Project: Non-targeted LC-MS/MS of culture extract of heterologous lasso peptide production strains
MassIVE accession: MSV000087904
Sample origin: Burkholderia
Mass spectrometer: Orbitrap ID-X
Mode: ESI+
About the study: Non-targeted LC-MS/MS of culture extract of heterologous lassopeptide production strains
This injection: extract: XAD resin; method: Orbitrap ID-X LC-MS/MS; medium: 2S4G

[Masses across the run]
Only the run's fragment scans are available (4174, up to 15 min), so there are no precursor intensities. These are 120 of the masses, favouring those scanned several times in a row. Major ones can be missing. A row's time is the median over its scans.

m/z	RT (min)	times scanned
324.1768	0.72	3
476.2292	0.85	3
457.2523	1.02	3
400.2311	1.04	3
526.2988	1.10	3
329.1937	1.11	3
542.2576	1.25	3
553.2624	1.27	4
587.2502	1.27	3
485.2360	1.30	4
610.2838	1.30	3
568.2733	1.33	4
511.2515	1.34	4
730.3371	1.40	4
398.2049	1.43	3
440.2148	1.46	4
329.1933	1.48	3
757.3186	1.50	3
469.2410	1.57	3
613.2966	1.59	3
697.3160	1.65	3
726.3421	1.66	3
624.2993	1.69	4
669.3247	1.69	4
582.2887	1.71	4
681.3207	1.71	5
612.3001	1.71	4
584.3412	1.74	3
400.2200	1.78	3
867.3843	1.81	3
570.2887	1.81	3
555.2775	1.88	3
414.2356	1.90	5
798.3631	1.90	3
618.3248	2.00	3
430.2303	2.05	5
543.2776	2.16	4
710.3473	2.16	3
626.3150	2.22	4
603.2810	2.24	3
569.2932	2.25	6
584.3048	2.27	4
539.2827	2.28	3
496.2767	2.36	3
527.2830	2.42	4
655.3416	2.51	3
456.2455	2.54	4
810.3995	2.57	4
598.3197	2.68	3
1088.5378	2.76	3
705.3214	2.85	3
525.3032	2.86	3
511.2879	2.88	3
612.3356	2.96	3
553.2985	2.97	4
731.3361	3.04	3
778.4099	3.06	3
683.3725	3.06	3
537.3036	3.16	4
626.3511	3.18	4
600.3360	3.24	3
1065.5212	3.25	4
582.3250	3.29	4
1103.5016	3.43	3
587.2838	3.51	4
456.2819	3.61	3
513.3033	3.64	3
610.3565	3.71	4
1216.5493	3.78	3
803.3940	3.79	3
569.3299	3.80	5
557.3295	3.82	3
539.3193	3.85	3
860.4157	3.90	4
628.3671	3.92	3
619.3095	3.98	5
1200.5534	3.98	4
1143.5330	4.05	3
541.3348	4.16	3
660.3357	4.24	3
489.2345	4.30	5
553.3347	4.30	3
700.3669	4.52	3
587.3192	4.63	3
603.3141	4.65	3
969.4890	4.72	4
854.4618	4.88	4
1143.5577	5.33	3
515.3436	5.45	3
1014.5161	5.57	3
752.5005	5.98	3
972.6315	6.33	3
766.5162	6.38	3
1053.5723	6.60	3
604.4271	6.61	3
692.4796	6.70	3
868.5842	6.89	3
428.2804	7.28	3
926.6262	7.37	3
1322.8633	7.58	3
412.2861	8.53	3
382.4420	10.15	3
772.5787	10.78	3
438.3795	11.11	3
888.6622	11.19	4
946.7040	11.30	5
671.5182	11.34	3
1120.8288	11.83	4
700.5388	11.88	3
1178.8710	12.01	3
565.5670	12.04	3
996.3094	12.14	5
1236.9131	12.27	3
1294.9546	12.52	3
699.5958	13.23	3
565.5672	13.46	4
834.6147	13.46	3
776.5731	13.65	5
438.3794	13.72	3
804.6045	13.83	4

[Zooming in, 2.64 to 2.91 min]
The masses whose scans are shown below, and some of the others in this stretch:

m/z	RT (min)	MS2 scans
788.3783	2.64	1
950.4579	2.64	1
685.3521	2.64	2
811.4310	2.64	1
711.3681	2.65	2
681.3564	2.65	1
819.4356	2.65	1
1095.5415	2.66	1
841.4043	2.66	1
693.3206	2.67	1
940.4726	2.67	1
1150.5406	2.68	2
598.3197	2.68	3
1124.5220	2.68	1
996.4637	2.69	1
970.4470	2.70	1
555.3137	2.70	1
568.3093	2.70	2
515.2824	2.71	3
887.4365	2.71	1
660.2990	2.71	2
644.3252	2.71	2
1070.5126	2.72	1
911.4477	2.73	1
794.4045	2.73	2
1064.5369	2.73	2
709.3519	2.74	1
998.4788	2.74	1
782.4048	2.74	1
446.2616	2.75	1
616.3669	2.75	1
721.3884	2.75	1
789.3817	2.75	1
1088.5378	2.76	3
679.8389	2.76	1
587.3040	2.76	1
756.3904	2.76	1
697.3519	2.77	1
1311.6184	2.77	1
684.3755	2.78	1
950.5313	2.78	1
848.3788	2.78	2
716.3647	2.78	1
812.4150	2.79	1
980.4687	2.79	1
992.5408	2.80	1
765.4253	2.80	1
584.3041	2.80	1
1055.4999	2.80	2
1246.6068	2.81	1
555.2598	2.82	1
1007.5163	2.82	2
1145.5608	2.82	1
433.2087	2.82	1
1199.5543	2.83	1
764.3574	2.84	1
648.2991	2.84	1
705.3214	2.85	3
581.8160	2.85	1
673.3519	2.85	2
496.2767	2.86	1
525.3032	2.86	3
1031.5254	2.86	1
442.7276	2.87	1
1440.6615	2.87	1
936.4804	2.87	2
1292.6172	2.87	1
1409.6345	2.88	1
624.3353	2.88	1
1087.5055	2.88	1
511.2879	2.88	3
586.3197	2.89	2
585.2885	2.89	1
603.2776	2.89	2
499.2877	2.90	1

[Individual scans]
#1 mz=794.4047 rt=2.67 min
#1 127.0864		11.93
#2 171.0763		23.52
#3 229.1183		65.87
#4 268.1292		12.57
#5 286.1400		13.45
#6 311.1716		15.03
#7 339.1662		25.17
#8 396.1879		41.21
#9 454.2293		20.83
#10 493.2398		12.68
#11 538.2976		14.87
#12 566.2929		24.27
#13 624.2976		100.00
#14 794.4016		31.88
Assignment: Ion formula probably C35H56N9O12+.
Assigned peaks:
  m/z 171.0763 C7H11N2O3+
  m/z 229.1183 C10H17N2O4+
  m/z 268.1292 C12H18N3O4+
  m/z 286.1400 C12H20N3O5+
  m/z 794.4016 C35H56N9O12+ (precursor)

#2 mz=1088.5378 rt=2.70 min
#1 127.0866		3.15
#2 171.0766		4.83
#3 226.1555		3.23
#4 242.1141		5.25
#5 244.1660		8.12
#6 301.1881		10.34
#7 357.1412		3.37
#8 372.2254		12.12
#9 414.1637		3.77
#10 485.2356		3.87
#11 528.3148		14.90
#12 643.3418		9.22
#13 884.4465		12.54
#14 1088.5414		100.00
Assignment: By mass alone: 171.0766 C7H11N2O3+. Formula: undetermined. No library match.

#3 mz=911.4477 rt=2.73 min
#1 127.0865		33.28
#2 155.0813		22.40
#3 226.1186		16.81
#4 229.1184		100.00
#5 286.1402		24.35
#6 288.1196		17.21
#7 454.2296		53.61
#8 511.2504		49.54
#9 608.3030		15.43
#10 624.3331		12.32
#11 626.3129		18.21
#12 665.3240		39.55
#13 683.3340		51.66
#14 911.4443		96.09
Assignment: Formula: undetermined. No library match.

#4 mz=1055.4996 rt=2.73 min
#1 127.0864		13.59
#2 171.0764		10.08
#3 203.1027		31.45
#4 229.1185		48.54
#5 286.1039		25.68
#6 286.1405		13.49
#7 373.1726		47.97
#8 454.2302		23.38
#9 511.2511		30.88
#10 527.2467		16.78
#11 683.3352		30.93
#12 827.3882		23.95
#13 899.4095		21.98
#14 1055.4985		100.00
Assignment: By mass alone: 171.0764 C7H11N2O3+. Formula: undetermined. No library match.

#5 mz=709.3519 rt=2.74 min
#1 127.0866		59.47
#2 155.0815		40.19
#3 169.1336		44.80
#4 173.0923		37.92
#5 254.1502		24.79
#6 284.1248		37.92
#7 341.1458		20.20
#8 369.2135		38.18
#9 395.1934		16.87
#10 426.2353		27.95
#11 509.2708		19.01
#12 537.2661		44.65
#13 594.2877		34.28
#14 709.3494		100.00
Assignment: By mass alone: 173.0923 C7H13N2O3+, 169.1336 C9H17N2O+. Formula: undetermined. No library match.

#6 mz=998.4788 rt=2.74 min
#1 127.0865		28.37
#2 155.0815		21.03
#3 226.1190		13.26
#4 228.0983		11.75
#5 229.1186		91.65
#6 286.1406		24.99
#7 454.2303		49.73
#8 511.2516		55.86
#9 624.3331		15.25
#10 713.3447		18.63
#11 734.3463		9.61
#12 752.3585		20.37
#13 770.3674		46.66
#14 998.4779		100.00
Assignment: Formula: undetermined. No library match.

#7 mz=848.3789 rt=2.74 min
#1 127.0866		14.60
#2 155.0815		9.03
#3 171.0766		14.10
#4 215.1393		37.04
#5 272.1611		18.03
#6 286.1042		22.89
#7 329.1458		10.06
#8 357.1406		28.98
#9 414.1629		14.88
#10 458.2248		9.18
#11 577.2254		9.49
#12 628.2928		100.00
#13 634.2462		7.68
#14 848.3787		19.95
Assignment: By mass alone: 171.0766 C7H11N2O3+. Formula: undetermined. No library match.

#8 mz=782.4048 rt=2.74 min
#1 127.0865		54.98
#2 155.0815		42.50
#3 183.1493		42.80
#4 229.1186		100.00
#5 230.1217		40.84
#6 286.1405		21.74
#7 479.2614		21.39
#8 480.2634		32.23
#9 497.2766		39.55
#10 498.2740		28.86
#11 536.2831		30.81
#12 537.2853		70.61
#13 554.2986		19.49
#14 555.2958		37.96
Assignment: Formula: undetermined. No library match.

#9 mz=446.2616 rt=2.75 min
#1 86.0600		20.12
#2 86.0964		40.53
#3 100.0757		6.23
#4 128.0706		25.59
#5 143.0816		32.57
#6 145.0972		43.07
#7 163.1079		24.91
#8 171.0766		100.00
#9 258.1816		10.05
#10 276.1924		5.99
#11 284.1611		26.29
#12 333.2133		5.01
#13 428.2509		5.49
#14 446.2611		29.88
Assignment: Ion C19H36N5O7+, likely [M+H]+ of C19H35N5O7; structure open.
Assigned peaks:
  m/z 86.0600 C4H8NO+
  m/z 86.0964 C5H12N+
  m/z 100.0757 C5H10NO+
  m/z 128.0706 C6H10NO2+
  m/z 143.0816 C6H11N2O2+
  m/z 145.0972 C6H13N2O2+
  m/z 163.1079 C6H15N2O3+
  m/z 171.0766 C7H11N2O3+
  m/z 258.1816 C12H24N3O3+
  m/z 276.1924 C12H26N3O4+
  m/z 284.1611 C13H22N3O4+
  m/z 333.2133 C14H29N4O5+
  m/z 428.2509 C19H34N5O6+ loss of H2O
  m/z 446.2611 C19H36N5O7+ (precursor)

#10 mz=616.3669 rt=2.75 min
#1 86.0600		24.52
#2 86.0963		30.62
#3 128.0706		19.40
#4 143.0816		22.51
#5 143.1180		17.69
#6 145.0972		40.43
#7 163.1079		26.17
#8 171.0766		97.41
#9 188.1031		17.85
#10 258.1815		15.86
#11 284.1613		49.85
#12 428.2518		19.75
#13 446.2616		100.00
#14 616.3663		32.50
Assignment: Ion C27H50N7O9+, likely [M+H]+ of C27H49N7O9; structure open.
Assigned peaks:
  m/z 86.0600 C4H8NO+
  m/z 86.0963 C5H12N+
  m/z 128.0706 C6H10NO2+
  m/z 143.0816 C6H11N2O2+
  m/z 143.1180 C7H15N2O+
  m/z 145.0972 C6H13N2O2+
  m/z 163.1079 C6H15N2O3+
  m/z 171.0766 C7H11N2O3+
  m/z 188.1031 C7H14N3O3+
  m/z 258.1815 C12H24N3O3+
  m/z 446.2616 C19H36N5O7+
  m/z 616.3663 C27H50N7O9+ (precursor)

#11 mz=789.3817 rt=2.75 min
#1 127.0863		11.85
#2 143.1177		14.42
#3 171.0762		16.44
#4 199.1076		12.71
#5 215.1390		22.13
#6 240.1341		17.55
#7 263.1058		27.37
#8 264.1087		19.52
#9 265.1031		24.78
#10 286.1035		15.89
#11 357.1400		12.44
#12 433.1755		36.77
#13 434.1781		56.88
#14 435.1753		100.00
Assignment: By mass alone: 171.0762 C7H11N2O3+, 143.1177 C7H15N2O+. Formula: undetermined. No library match.

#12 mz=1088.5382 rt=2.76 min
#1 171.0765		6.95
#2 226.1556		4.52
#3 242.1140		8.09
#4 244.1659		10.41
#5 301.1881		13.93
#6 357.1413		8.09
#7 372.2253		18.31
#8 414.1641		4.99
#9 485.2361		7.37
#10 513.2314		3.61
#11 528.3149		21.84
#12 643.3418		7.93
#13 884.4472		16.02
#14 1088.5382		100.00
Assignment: By mass alone: 171.0765 C7H11N2O3+. Formula: undetermined. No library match.

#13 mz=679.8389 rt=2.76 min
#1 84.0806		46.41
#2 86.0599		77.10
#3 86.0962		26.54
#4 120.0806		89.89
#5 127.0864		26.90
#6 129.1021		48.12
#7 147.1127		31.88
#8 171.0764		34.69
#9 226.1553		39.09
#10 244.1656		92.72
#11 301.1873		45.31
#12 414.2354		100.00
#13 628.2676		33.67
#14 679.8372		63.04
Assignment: By mass alone: 171.0764 C7H11N2O3+, 147.1127 C6H15N2O2+, 129.1021 C6H13N2O+, 120.0806 C8H10N+, 86.0962 C5H12N+, 86.0599 C4H8NO+, 84.0806 C5H10N+. Formula: undetermined. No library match.

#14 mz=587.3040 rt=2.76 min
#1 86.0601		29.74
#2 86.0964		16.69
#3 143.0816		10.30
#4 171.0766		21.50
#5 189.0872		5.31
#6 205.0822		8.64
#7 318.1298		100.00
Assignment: Ion C25H43N6O10+, likely [M+H]+ of C25H42N6O10; structure open. Class: Carboxylic acids and derivatives.
Assigned peaks:
  m/z 86.0601 C4H8NO+
  m/z 86.0964 C5H12N+
  m/z 143.0816 C6H11N2O2+
  m/z 171.0766 C7H11N2O3+
  m/z 189.0872 C7H13N2O4+
  m/z 205.0822 C7H13N2O5+
  m/z 318.1298 C12H20N3O7+

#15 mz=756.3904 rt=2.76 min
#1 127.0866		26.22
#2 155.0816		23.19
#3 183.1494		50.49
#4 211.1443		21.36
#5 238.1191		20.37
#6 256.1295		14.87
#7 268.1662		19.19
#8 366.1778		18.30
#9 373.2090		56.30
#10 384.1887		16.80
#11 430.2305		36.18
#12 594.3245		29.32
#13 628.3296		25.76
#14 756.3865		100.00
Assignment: Formula: undetermined. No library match.

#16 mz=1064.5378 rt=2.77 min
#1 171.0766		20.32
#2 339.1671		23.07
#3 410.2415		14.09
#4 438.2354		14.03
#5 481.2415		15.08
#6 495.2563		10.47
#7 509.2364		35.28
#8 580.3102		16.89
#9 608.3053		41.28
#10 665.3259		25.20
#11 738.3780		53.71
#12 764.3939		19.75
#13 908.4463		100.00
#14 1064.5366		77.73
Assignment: By mass alone: 171.0766 C7H11N2O3+. Formula: undetermined. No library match.

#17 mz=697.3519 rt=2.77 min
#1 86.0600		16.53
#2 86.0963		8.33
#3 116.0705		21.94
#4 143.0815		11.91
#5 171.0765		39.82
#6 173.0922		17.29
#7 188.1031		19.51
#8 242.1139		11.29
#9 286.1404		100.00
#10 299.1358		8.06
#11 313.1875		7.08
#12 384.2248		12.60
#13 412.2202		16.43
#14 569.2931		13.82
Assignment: Tentatively CC(C)CC(NC(=O)CNC(=O)C1CC(O)CN1C(=O)C(C)NC(=O)CN)C(=O)N1CC(O)CC1C(=O)NCC(=O)N1CCCC1C(=O)O or a related isomer (C30H48N8O11, [M+H]+).
Candidates for C30H48N8O11 [M+H]+, with the chance of each:
  CC(C)CC(NC(=O)CNC(=O)C1CC(O)CN1C(=O)C(C)NC(=O)CN)C(=O)N1CC(O)CC1C(=O)NCC(=O)N1CCCC1C(=O)O (0.11)
  something else (0.89)
Assigned peaks:
  m/z 86.0600 C4H8NO+
  m/z 86.0963 C5H12N+
  m/z 116.0705 C5H10NO2+
  m/z 143.0815 C6H11N2O2+
  m/z 171.0765 C7H11N2O3+
  m/z 173.0922 C7H13N2O3+
  m/z 188.1031 C7H14N3O3+
  m/z 242.1139 C10H16N3O4+
  m/z 384.2248 C17H30N5O5+
  m/z 412.2202 C18H30N5O6+
  m/z 569.2931 C25H41N6O9+

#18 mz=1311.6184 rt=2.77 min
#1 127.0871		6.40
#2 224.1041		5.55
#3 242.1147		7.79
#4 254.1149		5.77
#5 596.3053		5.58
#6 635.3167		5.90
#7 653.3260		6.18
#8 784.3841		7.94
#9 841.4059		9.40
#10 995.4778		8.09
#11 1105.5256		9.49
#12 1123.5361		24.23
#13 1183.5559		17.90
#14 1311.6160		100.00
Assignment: Formula: undetermined. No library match.

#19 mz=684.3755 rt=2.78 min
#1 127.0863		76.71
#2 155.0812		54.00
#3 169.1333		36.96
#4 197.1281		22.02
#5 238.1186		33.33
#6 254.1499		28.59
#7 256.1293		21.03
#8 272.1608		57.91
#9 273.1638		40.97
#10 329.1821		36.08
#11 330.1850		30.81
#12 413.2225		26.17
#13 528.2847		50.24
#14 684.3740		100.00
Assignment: Formula: undetermined. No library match.

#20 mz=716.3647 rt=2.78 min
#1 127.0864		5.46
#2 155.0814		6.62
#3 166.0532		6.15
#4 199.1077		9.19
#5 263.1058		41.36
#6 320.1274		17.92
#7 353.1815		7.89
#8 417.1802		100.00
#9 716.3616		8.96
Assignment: Formula: undetermined. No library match.

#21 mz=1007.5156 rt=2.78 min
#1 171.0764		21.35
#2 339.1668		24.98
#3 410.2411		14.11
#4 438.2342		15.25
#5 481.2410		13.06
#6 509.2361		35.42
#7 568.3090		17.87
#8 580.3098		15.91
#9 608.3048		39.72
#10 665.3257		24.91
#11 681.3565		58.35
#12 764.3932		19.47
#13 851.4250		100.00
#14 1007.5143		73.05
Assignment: By mass alone: 171.0764 C7H11N2O3+. Formula: undetermined. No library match.

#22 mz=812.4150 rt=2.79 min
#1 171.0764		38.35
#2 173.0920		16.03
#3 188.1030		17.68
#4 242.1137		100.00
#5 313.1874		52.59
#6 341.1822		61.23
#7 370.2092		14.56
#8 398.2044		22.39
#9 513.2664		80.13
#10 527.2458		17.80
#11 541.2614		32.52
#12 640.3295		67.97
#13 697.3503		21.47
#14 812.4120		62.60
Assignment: Ion formula probably C35H58N9O13+.
Assigned peaks:
  m/z 171.0764 C7H11N2O3+
  m/z 173.0920 C7H13N2O3+
  m/z 188.1030 C7H14N3O3+
  m/z 242.1137 C10H16N3O4+
  m/z 640.3295 C28H46N7O10+
  m/z 697.3503 C30H49N8O11+
  m/z 812.4120 C35H58N9O13+ (precursor)

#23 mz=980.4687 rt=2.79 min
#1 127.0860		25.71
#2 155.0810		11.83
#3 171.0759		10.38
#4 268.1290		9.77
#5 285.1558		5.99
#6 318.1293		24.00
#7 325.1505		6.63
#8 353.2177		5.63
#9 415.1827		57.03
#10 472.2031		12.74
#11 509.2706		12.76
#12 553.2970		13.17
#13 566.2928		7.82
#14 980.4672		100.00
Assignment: By mass alone: 171.0759 C7H11N2O3+. Formula: undetermined. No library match.

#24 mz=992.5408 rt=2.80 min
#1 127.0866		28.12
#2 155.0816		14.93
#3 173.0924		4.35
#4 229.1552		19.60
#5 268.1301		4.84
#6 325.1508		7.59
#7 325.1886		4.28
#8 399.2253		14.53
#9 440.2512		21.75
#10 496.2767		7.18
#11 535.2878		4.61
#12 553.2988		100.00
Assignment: Formula: undetermined. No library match.

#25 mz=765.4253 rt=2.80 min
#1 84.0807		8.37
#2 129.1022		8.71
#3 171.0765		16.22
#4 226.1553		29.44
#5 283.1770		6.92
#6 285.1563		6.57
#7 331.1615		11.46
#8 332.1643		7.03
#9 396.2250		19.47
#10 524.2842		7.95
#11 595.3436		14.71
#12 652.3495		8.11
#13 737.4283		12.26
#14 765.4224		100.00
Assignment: Neutral losses: CO to 737.4283. By mass alone: 171.0765 C7H11N2O3+, 129.1022 C6H13N2O+, 84.0807 C5H10N+. Formula: undetermined. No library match.

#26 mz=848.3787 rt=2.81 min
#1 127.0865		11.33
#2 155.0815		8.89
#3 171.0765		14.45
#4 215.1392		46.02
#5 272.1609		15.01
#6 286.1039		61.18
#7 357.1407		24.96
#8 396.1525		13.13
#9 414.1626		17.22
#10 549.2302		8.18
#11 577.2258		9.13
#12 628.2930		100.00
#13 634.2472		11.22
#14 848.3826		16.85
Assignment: By mass alone: 171.0765 C7H11N2O3+. Formula: undetermined. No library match.

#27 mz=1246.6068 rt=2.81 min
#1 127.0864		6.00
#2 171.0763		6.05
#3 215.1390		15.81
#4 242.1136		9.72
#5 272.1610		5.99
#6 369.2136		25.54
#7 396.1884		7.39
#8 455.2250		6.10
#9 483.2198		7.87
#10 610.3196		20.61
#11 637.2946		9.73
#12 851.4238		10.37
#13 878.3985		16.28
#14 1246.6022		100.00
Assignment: By mass alone: 171.0763 C7H11N2O3+. Formula: undetermined. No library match.

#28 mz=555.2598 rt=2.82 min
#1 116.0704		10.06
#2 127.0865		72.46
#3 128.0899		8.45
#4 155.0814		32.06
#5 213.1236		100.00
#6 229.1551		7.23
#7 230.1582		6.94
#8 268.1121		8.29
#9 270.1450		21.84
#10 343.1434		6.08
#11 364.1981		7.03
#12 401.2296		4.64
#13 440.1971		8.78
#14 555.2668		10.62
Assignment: Ion C24H39N6O7S+, likely [M+H]+ of C24H38N6O7S; structure open. Class: Polypeptides.
Assigned peaks:
  m/z 116.0704 C5H10NO2+
  m/z 213.1236 C10H17N2O3+
  m/z 229.1551 C11H21N2O3+
  m/z 230.1582 C12H24NOS+
  m/z 270.1450 C12H20N3O4+
  m/z 364.1981 C17H26N5O4+
  m/z 440.1971 C19H30N5O5S+

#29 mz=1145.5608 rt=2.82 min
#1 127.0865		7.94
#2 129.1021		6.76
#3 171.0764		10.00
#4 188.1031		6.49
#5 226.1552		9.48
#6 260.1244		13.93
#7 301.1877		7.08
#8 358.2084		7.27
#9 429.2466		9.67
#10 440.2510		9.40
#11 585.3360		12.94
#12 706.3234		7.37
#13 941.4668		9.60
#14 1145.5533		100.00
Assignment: By mass alone: 171.0764 C7H11N2O3+, 129.1021 C6H13N2O+. Formula: undetermined. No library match.

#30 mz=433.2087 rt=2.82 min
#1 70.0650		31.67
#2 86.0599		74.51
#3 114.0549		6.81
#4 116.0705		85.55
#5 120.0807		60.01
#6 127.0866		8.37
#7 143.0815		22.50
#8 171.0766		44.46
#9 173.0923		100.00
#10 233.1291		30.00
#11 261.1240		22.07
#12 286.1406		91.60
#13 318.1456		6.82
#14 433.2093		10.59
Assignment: Ion C21H29N4O6+, likely [M+H]+ of C21H28N4O6; structure open.
Candidates for C21H28N4O6 [M+H]+, with the chance of each:
  NC(Cc1ccccc1)C(=O)N1CC(O)CC1C(=O)NCC(=O)N1CCCC1C(=O)O (in silico) (0.22)
  something else (0.78)
Assigned peaks:
  m/z 70.0650 C4H8N+
  m/z 86.0599 C4H8NO+
  m/z 114.0549 C5H8NO2+
  m/z 116.0705 C5H10NO2+
  m/z 120.0807 C8H10N+
  m/z 143.0815 C6H11N2O2+
  m/z 171.0766 C7H11N2O3+
  m/z 173.0923 C7H13N2O3+
  m/z 233.1291 C13H17N2O2+
  m/z 261.1240 C14H17N2O3+
  m/z 286.1406 C12H20N3O5+
  m/z 318.1456 C16H20N3O4+
  m/z 433.2093 C21H29N4O6+ (precursor)

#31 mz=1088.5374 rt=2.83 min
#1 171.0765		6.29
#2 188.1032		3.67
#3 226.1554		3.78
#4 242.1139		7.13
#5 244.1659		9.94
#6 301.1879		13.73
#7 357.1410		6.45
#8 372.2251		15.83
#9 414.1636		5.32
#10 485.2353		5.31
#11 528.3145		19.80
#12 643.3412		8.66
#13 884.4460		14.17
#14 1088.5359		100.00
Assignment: By mass alone: 171.0765 C7H11N2O3+. Formula: undetermined. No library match.

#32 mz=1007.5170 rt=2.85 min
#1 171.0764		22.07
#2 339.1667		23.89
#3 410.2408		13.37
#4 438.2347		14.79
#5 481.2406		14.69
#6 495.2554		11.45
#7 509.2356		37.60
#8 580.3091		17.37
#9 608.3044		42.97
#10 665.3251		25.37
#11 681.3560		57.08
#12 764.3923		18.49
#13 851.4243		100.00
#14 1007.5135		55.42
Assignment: By mass alone: 171.0764 C7H11N2O3+. Formula: undetermined. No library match.

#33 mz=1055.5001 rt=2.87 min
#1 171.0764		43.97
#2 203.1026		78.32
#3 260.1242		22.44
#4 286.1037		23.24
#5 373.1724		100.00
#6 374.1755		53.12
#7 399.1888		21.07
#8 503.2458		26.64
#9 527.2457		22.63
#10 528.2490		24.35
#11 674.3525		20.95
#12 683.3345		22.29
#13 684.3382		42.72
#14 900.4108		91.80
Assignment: By mass alone: 171.0764 C7H11N2O3+. Formula: undetermined. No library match.

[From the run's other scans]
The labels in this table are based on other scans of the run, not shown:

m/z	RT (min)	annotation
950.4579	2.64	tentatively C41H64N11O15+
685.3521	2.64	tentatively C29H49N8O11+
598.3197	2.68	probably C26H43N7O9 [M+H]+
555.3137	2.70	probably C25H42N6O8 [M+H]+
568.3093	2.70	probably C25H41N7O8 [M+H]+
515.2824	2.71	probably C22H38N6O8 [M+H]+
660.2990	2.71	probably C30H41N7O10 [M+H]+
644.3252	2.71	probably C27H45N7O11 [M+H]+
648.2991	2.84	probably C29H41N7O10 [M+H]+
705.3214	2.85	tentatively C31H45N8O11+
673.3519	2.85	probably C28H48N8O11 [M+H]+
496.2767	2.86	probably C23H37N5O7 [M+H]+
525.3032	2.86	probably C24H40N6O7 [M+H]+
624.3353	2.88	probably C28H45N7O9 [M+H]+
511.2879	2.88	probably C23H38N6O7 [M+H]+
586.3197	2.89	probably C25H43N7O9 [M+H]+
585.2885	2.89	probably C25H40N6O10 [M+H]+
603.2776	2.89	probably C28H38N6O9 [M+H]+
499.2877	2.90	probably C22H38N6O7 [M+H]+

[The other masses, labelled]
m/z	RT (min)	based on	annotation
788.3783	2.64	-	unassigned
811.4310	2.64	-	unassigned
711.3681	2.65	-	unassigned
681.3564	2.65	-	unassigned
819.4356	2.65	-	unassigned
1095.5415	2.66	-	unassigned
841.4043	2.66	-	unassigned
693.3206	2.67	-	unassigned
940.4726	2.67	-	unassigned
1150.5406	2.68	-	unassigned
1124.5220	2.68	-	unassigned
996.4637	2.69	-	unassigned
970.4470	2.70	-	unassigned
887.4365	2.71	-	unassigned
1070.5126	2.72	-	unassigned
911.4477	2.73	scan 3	unassigned
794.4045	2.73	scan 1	tentatively C35H56N9O12+
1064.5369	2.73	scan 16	unassigned
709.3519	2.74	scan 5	unassigned
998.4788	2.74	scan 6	unassigned
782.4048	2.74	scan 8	unassigned
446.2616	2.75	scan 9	probably C19H35N5O7 [M+H]+
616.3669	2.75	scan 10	probably C27H49N7O9 [M+H]+
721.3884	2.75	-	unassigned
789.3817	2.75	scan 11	unassigned
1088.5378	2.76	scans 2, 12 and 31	unassigned
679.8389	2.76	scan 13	unassigned
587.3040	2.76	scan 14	probably C25H42N6O10 [M+H]+
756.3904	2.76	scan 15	unassigned
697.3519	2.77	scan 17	tentatively CC(C)CC(NC(=O)CNC(=O)C1CC(O)CN1C(=O)C(C)NC(=O)CN)C(=O)N1CC(O)CC1C(=O)NCC(=O)N1CCCC1C(=O)O or an isomer, C30H48N8O11 [M+H]+
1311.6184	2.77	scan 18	unassigned
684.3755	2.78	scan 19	unassigned
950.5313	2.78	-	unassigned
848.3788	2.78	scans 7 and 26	unassigned
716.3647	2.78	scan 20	unassigned
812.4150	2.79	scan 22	tentatively C35H58N9O13+
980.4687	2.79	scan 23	unassigned
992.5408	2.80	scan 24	unassigned
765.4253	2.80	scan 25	unassigned
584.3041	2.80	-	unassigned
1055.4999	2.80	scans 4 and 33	unassigned
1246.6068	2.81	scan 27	unassigned
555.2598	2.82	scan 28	probably C24H38N6O7S [M+H]+
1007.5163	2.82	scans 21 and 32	unassigned
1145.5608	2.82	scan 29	unassigned
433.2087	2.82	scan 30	probably C21H28N4O6 [M+H]+
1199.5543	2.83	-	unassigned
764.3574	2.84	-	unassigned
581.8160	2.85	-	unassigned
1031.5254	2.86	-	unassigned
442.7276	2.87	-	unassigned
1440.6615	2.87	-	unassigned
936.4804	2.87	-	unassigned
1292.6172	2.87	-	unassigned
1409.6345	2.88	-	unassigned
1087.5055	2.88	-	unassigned